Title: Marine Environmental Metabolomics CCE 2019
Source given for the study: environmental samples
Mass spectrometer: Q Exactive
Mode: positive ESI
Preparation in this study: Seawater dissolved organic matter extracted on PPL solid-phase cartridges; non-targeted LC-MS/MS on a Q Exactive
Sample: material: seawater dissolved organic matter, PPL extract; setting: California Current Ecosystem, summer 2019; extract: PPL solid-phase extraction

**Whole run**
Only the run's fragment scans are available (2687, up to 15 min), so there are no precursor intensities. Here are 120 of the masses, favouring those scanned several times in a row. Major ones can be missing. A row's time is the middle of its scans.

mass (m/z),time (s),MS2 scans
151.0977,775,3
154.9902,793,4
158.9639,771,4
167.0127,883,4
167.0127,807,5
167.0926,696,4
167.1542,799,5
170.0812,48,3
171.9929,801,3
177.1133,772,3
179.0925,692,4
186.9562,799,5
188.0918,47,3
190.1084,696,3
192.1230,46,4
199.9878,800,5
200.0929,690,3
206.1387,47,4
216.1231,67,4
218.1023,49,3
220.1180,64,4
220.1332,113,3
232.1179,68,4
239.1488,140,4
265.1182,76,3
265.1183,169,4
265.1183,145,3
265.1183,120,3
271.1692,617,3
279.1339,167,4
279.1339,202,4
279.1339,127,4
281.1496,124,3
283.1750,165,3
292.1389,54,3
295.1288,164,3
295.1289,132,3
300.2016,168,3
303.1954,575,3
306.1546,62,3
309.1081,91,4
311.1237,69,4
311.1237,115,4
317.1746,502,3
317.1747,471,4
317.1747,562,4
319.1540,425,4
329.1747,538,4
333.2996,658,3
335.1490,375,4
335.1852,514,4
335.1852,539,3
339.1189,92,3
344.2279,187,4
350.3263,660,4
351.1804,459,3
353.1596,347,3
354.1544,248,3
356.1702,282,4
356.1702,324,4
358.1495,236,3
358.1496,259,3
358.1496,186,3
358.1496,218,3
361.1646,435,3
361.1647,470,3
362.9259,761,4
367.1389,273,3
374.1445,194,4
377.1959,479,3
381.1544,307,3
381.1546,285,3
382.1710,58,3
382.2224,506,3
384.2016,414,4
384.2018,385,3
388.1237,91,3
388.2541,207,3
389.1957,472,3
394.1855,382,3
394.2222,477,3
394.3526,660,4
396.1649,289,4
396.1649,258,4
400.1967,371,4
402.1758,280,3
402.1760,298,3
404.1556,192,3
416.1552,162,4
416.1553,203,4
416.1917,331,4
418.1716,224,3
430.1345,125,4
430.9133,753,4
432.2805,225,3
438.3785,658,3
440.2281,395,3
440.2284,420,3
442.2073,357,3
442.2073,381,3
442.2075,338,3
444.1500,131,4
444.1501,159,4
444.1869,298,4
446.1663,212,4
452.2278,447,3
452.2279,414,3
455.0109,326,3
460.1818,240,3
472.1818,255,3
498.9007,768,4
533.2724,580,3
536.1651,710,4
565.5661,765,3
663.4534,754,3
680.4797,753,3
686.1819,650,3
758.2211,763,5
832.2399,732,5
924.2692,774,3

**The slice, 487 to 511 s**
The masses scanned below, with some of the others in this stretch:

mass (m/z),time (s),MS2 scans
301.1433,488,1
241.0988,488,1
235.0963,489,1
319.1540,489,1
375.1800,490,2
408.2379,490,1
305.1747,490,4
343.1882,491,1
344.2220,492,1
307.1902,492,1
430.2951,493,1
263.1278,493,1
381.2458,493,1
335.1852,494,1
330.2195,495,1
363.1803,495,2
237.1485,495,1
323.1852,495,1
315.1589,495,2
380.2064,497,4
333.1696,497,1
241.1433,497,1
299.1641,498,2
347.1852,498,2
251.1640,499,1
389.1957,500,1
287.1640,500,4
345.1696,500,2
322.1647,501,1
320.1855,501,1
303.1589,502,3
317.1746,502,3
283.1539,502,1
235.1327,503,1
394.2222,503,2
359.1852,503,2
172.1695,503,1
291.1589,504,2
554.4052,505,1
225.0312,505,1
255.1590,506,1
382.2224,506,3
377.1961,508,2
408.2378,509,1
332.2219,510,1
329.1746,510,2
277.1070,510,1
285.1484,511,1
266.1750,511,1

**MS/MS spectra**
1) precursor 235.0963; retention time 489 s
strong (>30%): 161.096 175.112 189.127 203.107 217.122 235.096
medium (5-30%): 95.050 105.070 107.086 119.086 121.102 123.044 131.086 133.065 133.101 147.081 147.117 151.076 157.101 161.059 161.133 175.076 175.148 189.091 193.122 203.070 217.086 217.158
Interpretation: Losses from the precursor: H2O to 217.086, CH4O to 203.070, C2H4O2 to 175.076, C2H2O3 to 161.096. Fragments with one fitting formula: 161.096 C11H13O+, 157.101 C12H13+, 147.117 C11H15+, 147.081 C10H11O+, 133.101 C10H13+, 131.086 C10H11+, 123.044 C7H7O2+, 121.102 C9H13+, 119.086 C9H11+, 107.086 C8H11+, 105.070 C8H9+, 95.050 C6H7O+.

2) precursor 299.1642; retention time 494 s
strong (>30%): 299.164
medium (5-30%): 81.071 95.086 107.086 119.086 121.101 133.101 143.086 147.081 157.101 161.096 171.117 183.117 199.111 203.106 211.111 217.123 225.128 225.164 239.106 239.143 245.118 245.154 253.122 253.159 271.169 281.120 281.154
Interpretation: Composition C19H23O3+; not identified further. Estimated probability 1.00.
Assigned peaks:
  299.164 = precursor
  281.154 = C19H21O2+ loss of H2O
  253.159 = C18H21O+ loss of CH2O2
  245.154 = C16H21O2+ loss of C3H2O
  245.118 = C15H17O3+ loss of C4H6
  239.143 = C17H19O+ loss of C2H4O2
  225.164 = C17H21+ loss of C2H2O3
  225.128 = C16H17O+ loss of C3H6O2
  217.123 = C14H17O2+ loss of C5H6O
  203.106 = C13H15O2+ loss of C6H8O
  199.111 = C14H15O+
  183.117 = C14H15+
  171.117 = C13H15+
  161.096 = C11H13O+
  157.101 = C12H13+
  147.081 = C10H11O+
  143.086 = C11H11+
  133.101 = C10H13+
  121.101 = C9H13+
  119.086 = C9H11+
  107.086 = C8H11+
  95.086 = C7H11+
  81.071 = C6H9+

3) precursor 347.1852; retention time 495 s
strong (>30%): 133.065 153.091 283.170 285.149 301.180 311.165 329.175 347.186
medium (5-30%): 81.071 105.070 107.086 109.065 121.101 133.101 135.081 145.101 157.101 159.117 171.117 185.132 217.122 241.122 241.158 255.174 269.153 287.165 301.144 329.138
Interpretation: Composition C20H27O5+; not identified further. Estimated probability 1.00.
Assigned peaks:
  347.186 = precursor
  329.175 = C20H25O4+ loss of H2O
  311.165 = C20H23O3+ loss of 2 H2O
  301.180 = C19H25O3+ loss of CH2O2
  301.144 = C18H21O4+ loss of C2H6O
  287.165 = C18H23O3+ loss of C2H4O2
  285.149 = C18H21O3+ loss of C2H6O2
  283.170 = C19H23O2+ loss of CH2O2 + H2O
  217.122 = C14H17O2+
  171.117 = C13H15+
  159.117 = C12H15+
  157.101 = C12H13+
  153.091 = C9H13O2+
  135.081 = C9H11O+
  133.101 = C10H13+
  133.065 = C9H9O+
  121.101 = C9H13+
  109.065 = C7H9O+
  107.086 = C8H11+
  105.070 = C8H9+
  81.071 = C6H9+

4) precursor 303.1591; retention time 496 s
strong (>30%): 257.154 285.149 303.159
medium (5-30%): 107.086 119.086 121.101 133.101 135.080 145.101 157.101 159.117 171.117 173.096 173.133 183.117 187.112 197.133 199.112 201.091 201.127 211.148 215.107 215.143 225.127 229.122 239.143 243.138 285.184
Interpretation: Composition C18H23O4+; not identified further. Estimated probability 1.00.
Assigned peaks:
  303.159 = precursor
  285.149 = C18H21O3+ loss of H2O
  257.154 = C17H21O2+ loss of CH2O2
  229.122 = C15H17O2+ loss of C3H6O2
  225.127 = C16H17O+ loss of C2H6O3
  215.143 = C15H19O+ loss of C3H4O3
  215.107 = C14H15O2+ loss of C4H8O2
  201.091 = C13H13O2+
  199.112 = C14H15O+
  197.133 = C15H17+
  187.112 = C13H15O+
  183.117 = C14H15+
  173.133 = C13H17+
  173.096 = C12H13O+
  171.117 = C13H15+
  159.117 = C12H15+
  157.101 = C12H13+
  135.080 = C9H11O+
  133.101 = C10H13+
  121.101 = C9H13+
  119.086 = C9H11+
  107.086 = C8H11+

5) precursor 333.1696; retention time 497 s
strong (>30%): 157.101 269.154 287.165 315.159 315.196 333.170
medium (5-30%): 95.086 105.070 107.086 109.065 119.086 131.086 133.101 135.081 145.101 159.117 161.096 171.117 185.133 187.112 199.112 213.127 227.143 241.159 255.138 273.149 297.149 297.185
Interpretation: Composition C19H25O5+; not identified further. Estimated probability 1.00.
Assigned peaks:
  333.170 = precursor
  315.159 = C19H23O4+ loss of H2O
  297.149 = C19H21O3+ loss of 2 H2O
  287.165 = C18H23O3+ loss of CH2O2
  273.149 = C17H21O3+ loss of C2H4O2
  269.154 = C18H21O2+ loss of CH2O2 + H2O
  255.138 = C17H19O2+ loss of C2H6O3
  241.159 = C17H21O+ loss of C2H4O4
  227.143 = C16H19O+
  213.127 = C15H17O+
  199.112 = C14H15O+
  187.112 = C13H15O+
  185.133 = C14H17+
  171.117 = C13H15+
  161.096 = C11H13O+
  159.117 = C12H15+
  157.101 = C12H13+
  135.081 = C9H11O+
  133.101 = C10H13+
  131.086 = C10H11+
  119.086 = C9H11+
  109.065 = C7H9O+
  107.086 = C8H11+
  105.070 = C8H9+
  95.086 = C7H11+

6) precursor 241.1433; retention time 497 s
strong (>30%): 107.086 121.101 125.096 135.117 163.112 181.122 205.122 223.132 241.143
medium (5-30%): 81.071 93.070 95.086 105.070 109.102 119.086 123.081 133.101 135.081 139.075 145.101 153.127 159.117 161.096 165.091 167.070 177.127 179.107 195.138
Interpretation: Ion C13H21O4+, likely [M+H]+ of C13H20O4; structure open. Estimated probability 0.96.
Assigned peaks:
  241.143 = precursor
  205.122 = C13H17O2+ loss of 2 H2O
  181.122 = C11H17O2+ loss of C2H4O2
  179.107 = C11H15O2+ loss of C2H6O2
  177.127 = C12H17O+ loss of CH2O2 + H2O
  167.070 = C9H11O3+ loss of C4H10O
  165.091 = C10H13O2+ loss of C3H8O2
  163.112 = C11H15O+ loss of C2H6O3
  161.096 = C11H13O+
  159.117 = C12H15+
  153.127 = C10H17O+ loss of C3H4O3
  139.075 = C8H11O2+
  135.117 = C10H15+
  135.081 = C9H11O+
  133.101 = C10H13+
  125.096 = C8H13O+
  123.081 = C8H11O+
  121.101 = C9H13+
  119.086 = C9H11+
  109.102 = C8H13+
  107.086 = C8H11+
  105.070 = C8H9+
  95.086 = C7H11+
  93.070 = C7H9+
  81.071 = C6H9+

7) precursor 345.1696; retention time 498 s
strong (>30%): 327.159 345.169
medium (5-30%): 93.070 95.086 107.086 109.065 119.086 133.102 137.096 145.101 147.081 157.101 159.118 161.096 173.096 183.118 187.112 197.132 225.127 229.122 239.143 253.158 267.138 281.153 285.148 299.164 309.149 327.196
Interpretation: Composition C20H25O5+; not identified further. Estimated probability 1.00.
Assigned peaks:
  345.169 = precursor
  327.159 = C20H23O4+ loss of H2O
  309.149 = C20H21O3+ loss of 2 H2O
  299.164 = C19H23O3+ loss of CH2O2
  267.138 = C18H19O2+ loss of C2H6O3
  239.143 = C17H19O+
  229.122 = C15H17O2+
  197.132 = C15H17+
  187.112 = C13H15O+
  183.118 = C14H15+
  173.096 = C12H13O+
  161.096 = C11H13O+
  159.118 = C12H15+
  157.101 = C12H13+
  147.081 = C10H11O+
  137.096 = C9H13O+
  133.102 = C10H13+
  119.086 = C9H11+
  109.065 = C7H9O+
  107.086 = C8H11+
  95.086 = C7H11+
  93.070 = C7H9+

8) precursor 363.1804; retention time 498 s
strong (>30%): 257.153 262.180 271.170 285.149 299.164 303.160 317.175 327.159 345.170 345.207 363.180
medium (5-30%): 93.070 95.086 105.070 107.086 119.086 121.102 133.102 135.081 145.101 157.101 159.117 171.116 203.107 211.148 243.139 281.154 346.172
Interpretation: Ion C20H27O6+, likely [M+H]+ of C20H26O6; structure open. Estimated probability 0.92.
Assigned peaks:
  363.180 = precursor
  345.170 = C20H25O5+ loss of H2O
  317.175 = C19H25O4+ loss of CH2O2
  303.160 = C18H23O4+ loss of C2H4O2
  299.164 = C19H23O3+ loss of CH2O2 + H2O
  285.149 = C18H21O3+ loss of C2H6O3
  281.154 = C19H21O2+
  271.170 = C18H23O2+ loss of C2H4O4
  243.139 = C16H19O2+
  203.107 = C13H15O2+
  159.117 = C12H15+
  157.101 = C12H13+
  135.081 = C9H11O+
  133.102 = C10H13+
  121.102 = C9H13+
  119.086 = C9H11+
  107.086 = C8H11+
  105.070 = C8H9+
  95.086 = C7H11+
  93.070 = C7H9+

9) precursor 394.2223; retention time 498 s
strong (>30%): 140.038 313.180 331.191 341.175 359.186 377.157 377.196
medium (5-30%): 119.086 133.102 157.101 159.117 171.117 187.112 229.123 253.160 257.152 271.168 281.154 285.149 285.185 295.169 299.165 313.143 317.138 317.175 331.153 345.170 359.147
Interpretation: Ion C21H32NO6+, likely [M+NH4]+ of C21H28O6; structure open. Estimated probability 0.97.
Assigned peaks:
  377.196 = C21H29O6+ loss of NH3
  359.186 = C21H27O5+ loss of H2O + NH3
  345.170 = C20H25O5+
  341.175 = C21H25O4+ loss of 2 H2O + NH3
  331.191 = C20H27O4+ loss of CH5NO2
  317.175 = C19H25O4+ loss of C2H7NO2
  299.165 = C19H23O3+
  295.169 = C20H23O2+
  285.185 = C19H25O2+
  285.149 = C18H21O3+
  281.154 = C19H21O2+
  253.160 = C18H21O+
  229.123 = C15H17O2+
  187.112 = C13H15O+
  171.117 = C13H15+
  159.117 = C12H15+
  157.101 = C12H13+
  133.102 = C10H13+
  119.086 = C9H11+

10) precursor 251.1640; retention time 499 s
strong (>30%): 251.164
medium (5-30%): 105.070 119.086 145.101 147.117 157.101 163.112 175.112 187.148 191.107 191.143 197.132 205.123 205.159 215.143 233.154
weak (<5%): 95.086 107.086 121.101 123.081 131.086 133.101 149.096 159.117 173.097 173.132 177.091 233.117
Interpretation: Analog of parthenolide (C=C1C(=O)OC2C1CCC(C)=CCCC1(C)OC21); mass difference +2.0157, +H2. (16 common, 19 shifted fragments) Ion C15H23O3+, neutral C15H22O3. Reads as two more hydrogens (a reduced form). The scaffold is a hypothesis.
Assigned peaks:
  251.164 = precursor
  233.154 = C15H21O2+ loss of H2O
  215.143 = C15H19O+ loss of 2 H2O
  205.159 = C14H21O+ loss of CH2O2
  205.123 = C13H17O2+ loss of C2H6O
  197.132 = C15H17+ loss of 3 H2O
  191.143 = C13H19O+ loss of C2H4O2
  191.107 = C12H15O2+ loss of C3H8O
  187.148 = C14H19+ loss of CH2O2 + H2O
  177.091 = C11H13O2+ loss of C4H10O
  175.112 = C12H15O+ loss of C3H8O2
  173.132 = C13H17+ loss of C2H6O3
  173.097 = C12H13O+
  163.112 = C11H15O+ loss of C4H8O2
  159.117 = C12H15+ loss of C3H8O3
  157.101 = C12H13+
  149.096 = C10H13O+
  147.117 = C11H15+
  133.101 = C10H13+
  131.086 = C10H11+
  123.081 = C8H11O+
  121.101 = C9H13+
  119.086 = C9H11+
  107.086 = C8H11+
  105.070 = C8H9+
  95.086 = C7H11+

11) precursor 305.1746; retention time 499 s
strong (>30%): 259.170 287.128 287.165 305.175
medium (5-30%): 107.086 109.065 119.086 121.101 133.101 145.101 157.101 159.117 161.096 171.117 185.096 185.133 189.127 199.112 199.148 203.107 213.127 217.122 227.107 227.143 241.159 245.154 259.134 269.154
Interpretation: Composition C18H25O4+; not identified further. Estimated probability 1.00.
Assigned peaks:
  305.175 = precursor
  287.165 = C18H23O3+ loss of H2O
  269.154 = C18H21O2+ loss of 2 H2O
  259.170 = C17H23O2+ loss of CH2O2
  259.134 = C16H19O3+ loss of C2H6O
  245.154 = C16H21O2+ loss of C2H4O2
  241.159 = C17H21O+ loss of CH2O2 + H2O
  227.143 = C16H19O+ loss of C2H6O3
  227.107 = C15H15O2+
  217.122 = C14H17O2+ loss of C4H8O2
  213.127 = C15H17O+ loss of C3H8O3
  203.107 = C13H15O2+
  199.148 = C15H19+
  199.112 = C14H15O+
  189.127 = C13H17O+
  185.133 = C14H17+
  185.096 = C13H13O+
  171.117 = C13H15+
  161.096 = C11H13O+
  159.117 = C12H15+
  157.101 = C12H13+
  133.101 = C10H13+
  121.101 = C9H13+
  119.086 = C9H11+
  109.065 = C7H9O+
  107.086 = C8H11+

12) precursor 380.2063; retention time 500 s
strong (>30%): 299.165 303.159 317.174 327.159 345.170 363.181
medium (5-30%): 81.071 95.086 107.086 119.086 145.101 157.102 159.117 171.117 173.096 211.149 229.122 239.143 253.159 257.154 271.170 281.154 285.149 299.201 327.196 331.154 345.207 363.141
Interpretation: Ion C20H30NO6+, likely [M+NH4]+ of C20H26O6; structure open. Estimated probability 0.97.
Assigned peaks:
  363.181 = C20H27O6+ loss of NH3
  345.170 = C20H25O5+ loss of H2O + NH3
  331.154 = C19H23O5+
  327.159 = C20H23O4+ loss of 2 H2O + NH3
  303.159 = C18H23O4+ loss of C2H7NO2
  299.165 = C19H23O3+
  285.149 = C18H21O3+
  281.154 = C19H21O2+
  271.170 = C18H23O2+
  257.154 = C17H21O2+
  253.159 = C18H21O+
  239.143 = C17H19O+
  229.122 = C15H17O2+
  211.149 = C16H19+
  173.096 = C12H13O+
  171.117 = C13H15+
  159.117 = C12H15+
  157.102 = C12H13+
  119.086 = C9H11+
  107.086 = C8H11+
  95.086 = C7H11+
  81.071 = C6H9+

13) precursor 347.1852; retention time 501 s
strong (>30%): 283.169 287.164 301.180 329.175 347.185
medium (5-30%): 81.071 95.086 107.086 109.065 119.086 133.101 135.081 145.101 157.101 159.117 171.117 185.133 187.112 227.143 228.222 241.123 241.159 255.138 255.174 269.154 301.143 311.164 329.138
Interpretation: Composition C20H27O5+; not identified further. Estimated probability 1.00.
Assigned peaks:
  347.185 = precursor
  329.175 = C20H25O4+ loss of H2O
  301.180 = C19H25O3+ loss of CH2O2
  287.164 = C18H23O3+ loss of C2H4O2
  283.169 = C19H23O2+ loss of CH2O2 + H2O
  255.174 = C18H23O+ loss of C2H4O4
  241.159 = C17H21O+
  241.123 = C16H17O2+
  187.112 = C13H15O+
  185.133 = C14H17+
  171.117 = C13H15+
  159.117 = C12H15+
  157.101 = C12H13+
  135.081 = C9H11O+
  133.101 = C10H13+
  119.086 = C9H11+
  109.065 = C7H9O+
  107.086 = C8H11+
  95.086 = C7H11+
  81.071 = C6H9+

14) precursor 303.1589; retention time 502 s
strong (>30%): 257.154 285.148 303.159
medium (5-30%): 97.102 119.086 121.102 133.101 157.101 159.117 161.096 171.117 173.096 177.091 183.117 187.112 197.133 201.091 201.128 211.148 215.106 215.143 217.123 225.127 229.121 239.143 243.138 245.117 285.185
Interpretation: Composition C18H23O4+; not identified further. Estimated probability 1.00.
Assigned peaks:
  303.159 = precursor
  285.148 = C18H21O3+ loss of H2O
  257.154 = C17H21O2+ loss of CH2O2
  245.117 = C15H17O3+ loss of C3H6O
  239.143 = C17H19O+ loss of CH2O2 + H2O
  225.127 = C16H17O+ loss of C2H6O3
  217.123 = C14H17O2+ loss of C4H6O2
  215.143 = C15H19O+ loss of C3H4O3
  215.106 = C14H15O2+ loss of C4H8O2
  211.148 = C16H19+ loss of C2H4O4
  201.128 = C14H17O+
  201.091 = C13H13O2+
  197.133 = C15H17+
  187.112 = C13H15O+
  183.117 = C14H15+
  177.091 = C11H13O2+
  173.096 = C12H13O+
  171.117 = C13H15+
  161.096 = C11H13O+
  159.117 = C12H15+
  157.101 = C12H13+
  133.101 = C10H13+
  121.102 = C9H13+
  119.086 = C9H11+
  97.102 = C7H13+

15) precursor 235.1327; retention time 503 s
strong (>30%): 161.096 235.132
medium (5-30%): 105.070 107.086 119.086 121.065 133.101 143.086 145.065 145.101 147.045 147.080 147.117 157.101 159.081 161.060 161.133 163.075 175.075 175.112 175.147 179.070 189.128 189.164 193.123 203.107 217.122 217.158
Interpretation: Composition C14H19O3+; not identified further. Estimated probability 1.00.
Assigned peaks:
  235.132 = precursor
  217.122 = C14H17O2+ loss of H2O
  203.107 = C13H15O2+ loss of CH4O
  193.123 = C12H17O2+ loss of C2H2O
  189.128 = C13H17O+ loss of CH2O2
  179.070 = C10H11O3+ loss of C4H8
  175.112 = C12H15O+ loss of C2H4O2
  175.075 = C11H11O2+ loss of C3H8O
  163.075 = C10H11O2+ loss of C4H8O
  161.133 = C12H17+ loss of C2H2O3
  161.096 = C11H13O+ loss of C3H6O2
  161.060 = C10H9O2+ loss of C4H10O
  159.081 = C11H11O+ loss of C3H8O2
  157.101 = C12H13+ loss of C2H6O3
  147.117 = C11H15+ loss of C3H4O3
  147.080 = C10H11O+ loss of C4H8O2
  147.045 = C9H7O2+ loss of C5H12O
  145.065 = C10H9O+ loss of C4H10O2
  143.086 = C11H11+ loss of C3H8O3
  133.101 = C10H13+
  121.065 = C8H9O+
  119.086 = C9H11+
  107.086 = C8H11+
  105.070 = C8H9+

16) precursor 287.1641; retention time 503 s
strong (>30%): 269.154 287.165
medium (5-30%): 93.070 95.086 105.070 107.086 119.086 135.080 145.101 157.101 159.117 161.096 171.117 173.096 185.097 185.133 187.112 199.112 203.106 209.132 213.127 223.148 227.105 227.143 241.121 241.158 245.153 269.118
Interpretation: Composition C18H23O3+; not identified further. Estimated probability 1.00.
Assigned peaks:
  287.165 = precursor
  269.154 = C18H21O2+ loss of H2O
  245.153 = C16H21O2+ loss of C2H2O
  227.143 = C16H19O+ loss of C2H4O2
  223.148 = C17H19+ loss of CH2O2 + H2O
  213.127 = C15H17O+ loss of C3H6O2
  209.132 = C16H17+ loss of C2H6O3
  203.106 = C13H15O2+ loss of C5H8O
  199.112 = C14H15O+ loss of C4H8O2
  187.112 = C13H15O+
  185.133 = C14H17+
  185.097 = C13H13O+
  173.096 = C12H13O+
  171.117 = C13H15+
  161.096 = C11H13O+
  159.117 = C12H15+
  157.101 = C12H13+
  135.080 = C9H11O+
  119.086 = C9H11+
  107.086 = C8H11+
  105.070 = C8H9+
  95.086 = C7H11+
  93.070 = C7H9+

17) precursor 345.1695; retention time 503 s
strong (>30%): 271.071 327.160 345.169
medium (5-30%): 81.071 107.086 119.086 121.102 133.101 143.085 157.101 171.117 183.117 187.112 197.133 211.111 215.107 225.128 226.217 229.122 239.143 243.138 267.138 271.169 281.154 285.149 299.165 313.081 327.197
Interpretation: Composition C20H25O5+; not identified further. Estimated probability 0.91.
Assigned peaks:
  345.169 = precursor
  327.160 = C20H23O4+ loss of H2O
  299.165 = C19H23O3+ loss of CH2O2
  285.149 = C18H21O3+ loss of C2H4O2
  281.154 = C19H21O2+ loss of CH2O2 + H2O
  267.138 = C18H19O2+ loss of C2H6O3
  229.122 = C15H17O2+
  225.128 = C16H17O+
  215.107 = C14H15O2+
  197.133 = C15H17+
  187.112 = C13H15O+
  183.117 = C14H15+
  171.117 = C13H15+
  157.101 = C12H13+
  143.085 = C11H11+
  133.101 = C10H13+
  121.102 = C9H13+
  119.086 = C9H11+
  107.086 = C8H11+
  81.071 = C6H9+

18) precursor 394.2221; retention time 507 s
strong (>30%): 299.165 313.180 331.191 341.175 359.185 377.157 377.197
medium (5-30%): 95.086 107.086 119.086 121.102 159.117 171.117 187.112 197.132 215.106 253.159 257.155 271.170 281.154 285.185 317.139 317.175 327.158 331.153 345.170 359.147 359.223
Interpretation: Ion C21H32NO6+, likely [M+NH4]+ of C21H28O6; structure open. Estimated probability 0.98.
Assigned peaks:
  377.197 = C21H29O6+ loss of NH3
  359.185 = C21H27O5+ loss of H2O + NH3
  345.170 = C20H25O5+
  341.175 = C21H25O4+ loss of 2 H2O + NH3
  331.191 = C20H27O4+ loss of CH5NO2
  317.139 = C18H21O5+
  313.180 = C20H25O3+
  299.165 = C19H23O3+
  285.185 = C19H25O2+
  281.154 = C19H21O2+
  271.170 = C18H23O2+
  257.155 = C17H21O2+
  197.132 = C15H17+
  187.112 = C13H15O+
  171.117 = C13H15+
  159.117 = C12H15+
  121.102 = C9H13+
  119.086 = C9H11+
  107.086 = C8H11+
  95.086 = C7H11+

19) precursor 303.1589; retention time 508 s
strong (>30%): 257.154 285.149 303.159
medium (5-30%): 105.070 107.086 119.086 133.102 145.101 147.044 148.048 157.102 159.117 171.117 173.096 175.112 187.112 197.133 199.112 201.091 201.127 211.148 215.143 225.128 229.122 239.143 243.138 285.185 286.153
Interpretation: Composition C18H23O4+; not identified further. Estimated probability 1.00.
Assigned peaks:
  303.159 = precursor
  285.149 = C18H21O3+ loss of H2O
  257.154 = C17H21O2+ loss of CH2O2
  243.138 = C16H19O2+ loss of C2H4O2
  239.143 = C17H19O+ loss of CH2O2 + H2O
  225.128 = C16H17O+ loss of C2H6O3
  215.143 = C15H19O+ loss of C3H4O3
  211.148 = C16H19+ loss of C2H4O4
  201.127 = C14H17O+
  201.091 = C13H13O2+
  199.112 = C14H15O+
  197.133 = C15H17+
  187.112 = C13H15O+
  175.112 = C12H15O+
  173.096 = C12H13O+
  171.117 = C13H15+
  159.117 = C12H15+
  157.102 = C12H13+
  147.044 = C9H7O2+
  133.102 = C10H13+
  119.086 = C9H11+
  107.086 = C8H11+
  105.070 = C8H9+

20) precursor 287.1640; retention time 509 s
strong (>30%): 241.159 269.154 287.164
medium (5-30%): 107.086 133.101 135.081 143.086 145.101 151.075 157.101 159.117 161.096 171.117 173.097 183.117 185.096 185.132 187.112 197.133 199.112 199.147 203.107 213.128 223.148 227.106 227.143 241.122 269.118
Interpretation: Composition C18H23O3+; not identified further. Estimated probability 1.00.
Assigned peaks:
  287.164 = precursor
  269.154 = C18H21O2+ loss of H2O
  241.159 = C17H21O+ loss of CH2O2
  241.122 = C16H17O2+ loss of C2H6O
  213.128 = C15H17O+ loss of C3H6O2
  203.107 = C13H15O2+ loss of C5H8O
  199.112 = C14H15O+ loss of C4H8O2
  197.133 = C15H17+ loss of C3H6O3
  187.112 = C13H15O+
  185.096 = C13H13O+
  183.117 = C14H15+
  173.097 = C12H13O+
  171.117 = C13H15+
  161.096 = C11H13O+
  159.117 = C12H15+
  157.101 = C12H13+
  151.075 = C9H11O2+
  143.086 = C11H11+
  135.081 = C9H11O+
  133.101 = C10H13+
  107.086 = C8H11+

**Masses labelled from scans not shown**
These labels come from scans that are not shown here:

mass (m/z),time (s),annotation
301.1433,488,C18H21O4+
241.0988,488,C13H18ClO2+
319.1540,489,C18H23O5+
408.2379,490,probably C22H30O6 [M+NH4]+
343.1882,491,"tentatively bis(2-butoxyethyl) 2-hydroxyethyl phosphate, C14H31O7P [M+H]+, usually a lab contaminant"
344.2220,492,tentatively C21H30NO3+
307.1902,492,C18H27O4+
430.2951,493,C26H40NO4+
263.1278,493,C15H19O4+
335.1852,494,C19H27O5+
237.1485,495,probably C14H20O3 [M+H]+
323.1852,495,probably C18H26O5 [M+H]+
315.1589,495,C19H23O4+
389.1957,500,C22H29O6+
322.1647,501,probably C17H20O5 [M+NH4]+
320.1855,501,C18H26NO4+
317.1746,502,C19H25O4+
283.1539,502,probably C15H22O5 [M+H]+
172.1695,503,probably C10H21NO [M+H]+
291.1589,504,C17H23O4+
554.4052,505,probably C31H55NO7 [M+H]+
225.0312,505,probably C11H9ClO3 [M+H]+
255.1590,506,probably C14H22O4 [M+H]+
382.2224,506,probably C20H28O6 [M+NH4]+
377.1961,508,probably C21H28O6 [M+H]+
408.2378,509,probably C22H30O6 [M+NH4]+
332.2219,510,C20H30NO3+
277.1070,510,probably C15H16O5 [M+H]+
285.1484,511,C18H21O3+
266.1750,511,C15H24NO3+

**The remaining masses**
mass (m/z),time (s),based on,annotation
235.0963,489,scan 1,no label
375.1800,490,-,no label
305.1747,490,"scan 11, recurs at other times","C18H25O4+ (perhaps background, or a peak's tail)"
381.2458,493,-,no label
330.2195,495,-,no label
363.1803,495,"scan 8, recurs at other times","probably C20H26O6 [M+H]+ (perhaps background, or a peak's tail)"
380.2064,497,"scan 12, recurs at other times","probably C20H26O6 [M+NH4]+ (perhaps background, or a peak's tail)"
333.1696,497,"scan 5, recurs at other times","C19H25O5+ (perhaps background, or a peak's tail)"
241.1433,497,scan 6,probably C13H20O4 [M+H]+
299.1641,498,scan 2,C19H23O3+
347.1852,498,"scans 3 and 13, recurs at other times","C20H27O5+ (perhaps background, or a peak's tail)"
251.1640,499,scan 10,C15H23O3+
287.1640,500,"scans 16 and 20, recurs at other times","C18H23O3+ (perhaps background, or a peak's tail)"
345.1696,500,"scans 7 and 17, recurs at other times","C20H25O5+ (perhaps background, or a peak's tail)"
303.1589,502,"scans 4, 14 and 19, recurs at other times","C18H23O4+ (perhaps background, or a peak's tail)"
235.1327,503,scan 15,C14H19O3+
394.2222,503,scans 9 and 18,probably C21H28O6 [M+NH4]+
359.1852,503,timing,probably [M+H-H2O]+ of the molecule that gives 394.2222 (C21H28O6)
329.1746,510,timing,probably [M+H-2H2O]+ of the molecule that gives 382.2224 (C20H28O6)

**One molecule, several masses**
- At 503 s, 2 masses probably come from one molecule, C21H28O6: 394.2222 [M+NH4]+ and 359.1852 [M+H-H2O]+.
- At 506 s, 2 masses probably come from one molecule, C20H28O6: 382.2224 [M+NH4]+ and 329.1746 [M+H-2H2O]+.